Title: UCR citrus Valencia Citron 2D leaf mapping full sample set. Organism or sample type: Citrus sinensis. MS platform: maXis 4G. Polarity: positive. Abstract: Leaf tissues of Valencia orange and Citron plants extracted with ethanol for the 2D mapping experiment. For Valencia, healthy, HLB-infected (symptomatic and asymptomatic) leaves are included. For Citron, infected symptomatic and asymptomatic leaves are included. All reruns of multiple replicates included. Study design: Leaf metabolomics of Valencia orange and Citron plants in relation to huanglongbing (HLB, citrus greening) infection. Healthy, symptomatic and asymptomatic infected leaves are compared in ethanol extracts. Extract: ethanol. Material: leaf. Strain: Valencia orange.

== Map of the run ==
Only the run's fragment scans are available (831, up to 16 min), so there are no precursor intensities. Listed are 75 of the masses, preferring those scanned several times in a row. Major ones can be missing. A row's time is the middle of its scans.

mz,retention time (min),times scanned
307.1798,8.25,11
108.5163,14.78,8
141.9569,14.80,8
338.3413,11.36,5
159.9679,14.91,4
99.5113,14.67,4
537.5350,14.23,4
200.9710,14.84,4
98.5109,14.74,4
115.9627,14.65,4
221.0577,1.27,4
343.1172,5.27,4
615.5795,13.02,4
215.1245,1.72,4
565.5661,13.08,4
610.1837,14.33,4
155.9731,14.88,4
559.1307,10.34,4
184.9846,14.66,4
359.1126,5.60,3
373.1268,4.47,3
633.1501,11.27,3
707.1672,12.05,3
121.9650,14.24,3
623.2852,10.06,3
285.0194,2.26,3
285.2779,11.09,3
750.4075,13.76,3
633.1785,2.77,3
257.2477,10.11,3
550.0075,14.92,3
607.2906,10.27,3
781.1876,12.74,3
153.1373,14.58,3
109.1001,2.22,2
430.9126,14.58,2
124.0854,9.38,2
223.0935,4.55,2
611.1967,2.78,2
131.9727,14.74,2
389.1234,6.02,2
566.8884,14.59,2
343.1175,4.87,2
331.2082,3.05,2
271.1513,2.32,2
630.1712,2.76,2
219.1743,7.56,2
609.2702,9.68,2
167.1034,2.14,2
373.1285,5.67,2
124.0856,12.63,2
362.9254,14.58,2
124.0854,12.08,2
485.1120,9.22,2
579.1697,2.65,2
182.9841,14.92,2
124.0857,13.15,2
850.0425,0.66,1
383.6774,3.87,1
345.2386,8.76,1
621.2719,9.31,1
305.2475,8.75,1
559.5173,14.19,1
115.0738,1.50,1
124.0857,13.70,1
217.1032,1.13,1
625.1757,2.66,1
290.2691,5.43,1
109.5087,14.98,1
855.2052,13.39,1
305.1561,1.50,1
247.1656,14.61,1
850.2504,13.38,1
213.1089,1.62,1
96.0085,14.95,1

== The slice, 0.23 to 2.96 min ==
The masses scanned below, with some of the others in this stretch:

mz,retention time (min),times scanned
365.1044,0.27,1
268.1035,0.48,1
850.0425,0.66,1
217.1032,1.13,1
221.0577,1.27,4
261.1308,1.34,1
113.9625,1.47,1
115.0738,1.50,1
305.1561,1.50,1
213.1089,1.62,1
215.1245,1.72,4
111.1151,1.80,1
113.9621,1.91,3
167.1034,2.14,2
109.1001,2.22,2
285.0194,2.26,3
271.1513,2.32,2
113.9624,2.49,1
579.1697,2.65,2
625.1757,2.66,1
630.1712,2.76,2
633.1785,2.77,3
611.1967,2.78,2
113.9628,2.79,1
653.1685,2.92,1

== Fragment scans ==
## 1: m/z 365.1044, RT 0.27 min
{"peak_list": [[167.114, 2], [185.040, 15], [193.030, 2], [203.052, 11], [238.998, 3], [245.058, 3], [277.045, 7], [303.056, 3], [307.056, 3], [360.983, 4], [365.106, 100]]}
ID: Tentative composition C12H22NaO11+. A better scan would help confirm this.

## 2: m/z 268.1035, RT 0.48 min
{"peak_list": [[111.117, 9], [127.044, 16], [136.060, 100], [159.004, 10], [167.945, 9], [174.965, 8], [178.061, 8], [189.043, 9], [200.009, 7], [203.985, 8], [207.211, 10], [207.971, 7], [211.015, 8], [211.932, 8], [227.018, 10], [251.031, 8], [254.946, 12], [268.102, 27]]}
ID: Likely formula C10H13N5O4 ([M+H]+, ion C10H14N5O4+). Confidence 0.89. Likely class: Purine nucleosides. A better scan would help confirm this.
Structure candidates for C10H13N5O4 [M+H]+, most likely first: Adenosine, Nc1ncnc2c1ncn2C1OC(CO)C(O)C1O (36%); 2-(6-aminopurin-9-yl)-5-methoxyoxolane-3,4-diol, COC1OC(n2cnc3c(N)ncnc32)C(O)C1O (4%); other (60%)
Annotated peaks: 268.102 C10H14N5O4+ (precursor); 178.061 C8H8N3O2+ loss of C2H6N2O2

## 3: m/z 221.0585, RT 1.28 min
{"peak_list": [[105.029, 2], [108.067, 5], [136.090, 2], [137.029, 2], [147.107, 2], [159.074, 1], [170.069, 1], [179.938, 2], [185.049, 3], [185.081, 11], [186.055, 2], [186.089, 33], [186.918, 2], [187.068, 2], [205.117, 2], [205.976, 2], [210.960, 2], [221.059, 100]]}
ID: Likely formula C10H9ClN4 ([M+H]+, ion C10H10ClN4+). A better scan would help confirm this. Confidence 0.91.
Structure candidates for C10H9ClN4 [M+H]+, most likely first: 4-N-(6-chloropyridazin-3-yl)benzene-1,4-diamine, Nc1ccc(Nc2ccc(Cl)nn2)cc1 (26%); 4-N-(5-chloropyrimidin-2-yl)benzene-1,4-diamine, Nc1ccc(Nc2ncc(Cl)cn2)cc1 (4%); Nc1ccc(Nc2nccc(Cl)n2)cc1 (in silico) (3%); other (67%)
Annotated peaks: 221.059 C10H10ClN4+ (precursor); 185.081 C10H9N4+ loss of HCl

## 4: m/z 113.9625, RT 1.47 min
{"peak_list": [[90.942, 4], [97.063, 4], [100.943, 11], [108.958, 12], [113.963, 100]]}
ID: Reads as inorganic or metal-containing ion. A better scan would help confirm this. Confidence 0.52.

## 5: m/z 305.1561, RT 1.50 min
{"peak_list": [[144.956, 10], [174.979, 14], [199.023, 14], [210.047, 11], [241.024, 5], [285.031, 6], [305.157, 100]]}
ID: Composition C12H26NaO7+; not identified further. This ion alone may not settle the call.

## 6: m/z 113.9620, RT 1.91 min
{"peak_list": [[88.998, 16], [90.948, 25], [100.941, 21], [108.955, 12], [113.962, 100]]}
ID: Reads as inorganic or metal-containing ion. A better scan would help confirm this. Confidence 0.58.

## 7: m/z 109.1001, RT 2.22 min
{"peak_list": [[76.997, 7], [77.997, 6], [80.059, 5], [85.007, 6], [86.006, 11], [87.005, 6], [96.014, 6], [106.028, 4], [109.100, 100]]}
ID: Tentative composition C8H13+. A better scan would help confirm this.

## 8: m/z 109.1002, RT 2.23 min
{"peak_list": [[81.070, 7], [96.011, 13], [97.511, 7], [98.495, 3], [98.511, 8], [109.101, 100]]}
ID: Tentative composition C8H13+. A better scan would help confirm this.

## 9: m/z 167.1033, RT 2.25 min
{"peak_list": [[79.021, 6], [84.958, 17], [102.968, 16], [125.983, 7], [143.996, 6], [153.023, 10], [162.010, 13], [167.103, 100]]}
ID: Tentative composition C6H11N6+. A better scan would help confirm this.

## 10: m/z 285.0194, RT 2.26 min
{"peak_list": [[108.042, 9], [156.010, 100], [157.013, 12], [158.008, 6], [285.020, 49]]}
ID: [M+H]+ of C10H9ClN4O2S, probably Sulfachloropyridazine, Nc1ccc(S(=O)(=O)Nc2ccc(Cl)nn2)cc1. Confidence 0.87. Likely class: Benzene and substituted derivatives.
Structure candidates for C10H9ClN4O2S [M+H]+, most likely first: Sulfachloropyridazine, Nc1ccc(S(=O)(=O)Nc2ccc(Cl)nn2)cc1 (87%); Sulfaclozine, Nc1ccc(S(=O)(=O)Nc2cncc(Cl)n2)cc1 (4%); other (9%)
Annotated peaks: 285.020 C10H10ClN4O2S+ (precursor); 156.010 C6H6NO2S+

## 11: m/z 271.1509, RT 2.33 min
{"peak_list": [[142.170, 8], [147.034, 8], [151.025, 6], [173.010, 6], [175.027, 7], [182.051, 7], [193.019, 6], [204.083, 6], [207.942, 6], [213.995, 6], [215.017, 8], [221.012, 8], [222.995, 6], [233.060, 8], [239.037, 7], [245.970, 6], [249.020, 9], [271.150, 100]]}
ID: Tentative composition C12H24NaO5+. This ion alone may not settle the call.

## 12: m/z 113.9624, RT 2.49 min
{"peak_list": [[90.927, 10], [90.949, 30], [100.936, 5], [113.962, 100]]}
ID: Reads as inorganic or metal-containing ion. A better scan would help confirm this. Confidence 0.66.

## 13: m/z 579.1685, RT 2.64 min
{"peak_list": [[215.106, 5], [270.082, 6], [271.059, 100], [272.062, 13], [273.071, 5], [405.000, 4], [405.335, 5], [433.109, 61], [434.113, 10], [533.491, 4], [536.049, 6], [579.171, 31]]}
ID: [M+H]+ of C27H30O14; a weak lead is Isorhoifolin, CC1OC(OCC2OC(Oc3cc(O)c4c(=O)cc(-c5ccc(O)cc5)oc4c3)C(O)C(O)C2O)C(O)C(O)C1O or something close to it. Confidence 0.66.
Annotated peaks: 579.171 C27H31O14+ (precursor); 433.109 C21H21O10+; 271.059 C15H11O5+; 215.106 C14H15O2+

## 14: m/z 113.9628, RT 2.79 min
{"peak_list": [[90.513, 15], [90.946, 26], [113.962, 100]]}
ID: Reads as inorganic or metal-containing ion. A better scan would help confirm this. Confidence 0.63.

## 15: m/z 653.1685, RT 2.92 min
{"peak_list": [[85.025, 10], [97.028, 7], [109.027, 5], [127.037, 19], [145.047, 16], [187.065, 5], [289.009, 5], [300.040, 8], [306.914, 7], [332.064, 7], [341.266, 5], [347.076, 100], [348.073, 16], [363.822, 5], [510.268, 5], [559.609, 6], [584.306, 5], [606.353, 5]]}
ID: Tentative composition C29H33O17+. Confidence 0.57.
Annotated peaks: 347.076 C17H15O8+; 109.027 C6H5O2+; 97.028 C5H5O2+

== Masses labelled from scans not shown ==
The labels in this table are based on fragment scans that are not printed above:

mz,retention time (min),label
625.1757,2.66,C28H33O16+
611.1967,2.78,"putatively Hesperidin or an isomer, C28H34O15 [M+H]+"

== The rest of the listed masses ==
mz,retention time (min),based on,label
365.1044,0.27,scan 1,tentatively C12H22NaO11+
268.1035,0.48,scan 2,probably C10H13N5O4 [M+H]+
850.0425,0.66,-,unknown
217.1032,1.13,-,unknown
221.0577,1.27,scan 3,probably C10H9ClN4 [M+H]+
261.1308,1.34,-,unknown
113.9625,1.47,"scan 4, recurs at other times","probably an inorganic or metal-containing ion (perhaps background, or a peak's tail)"
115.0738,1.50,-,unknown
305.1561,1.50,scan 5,probably C12H26NaO7+
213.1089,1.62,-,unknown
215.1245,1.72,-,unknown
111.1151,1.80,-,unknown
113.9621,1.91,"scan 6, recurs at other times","probably an inorganic or metal-containing ion (perhaps background, or a peak's tail)"
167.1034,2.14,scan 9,tentatively C6H11N6+
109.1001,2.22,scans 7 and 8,tentatively C8H13+
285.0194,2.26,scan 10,"likely Sulfachloropyridazine, C10H9ClN4O2S [M+H]+, often an added standard"
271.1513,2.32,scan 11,tentatively C12H24NaO5+
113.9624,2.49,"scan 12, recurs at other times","probably an inorganic or metal-containing ion (perhaps background, or a peak's tail)"
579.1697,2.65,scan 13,"tentatively Isorhoifolin or an isomer, C27H30O14 [M+H]+"
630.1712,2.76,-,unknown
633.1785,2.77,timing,probably [M+Na]+ of the molecule that gives 611.1967 (putatively Hesperidin or an isomer)
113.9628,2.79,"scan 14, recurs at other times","probably an inorganic or metal-containing ion (perhaps background, or a peak's tail)"
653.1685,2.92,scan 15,tentatively C29H33O17+

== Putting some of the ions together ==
- At 2.78 min, 2 masses probably come from one molecule, putatively Hesperidin or an isomer (C28H34O15): 611.1967 [M+H]+ and 633.1785 [M+Na]+.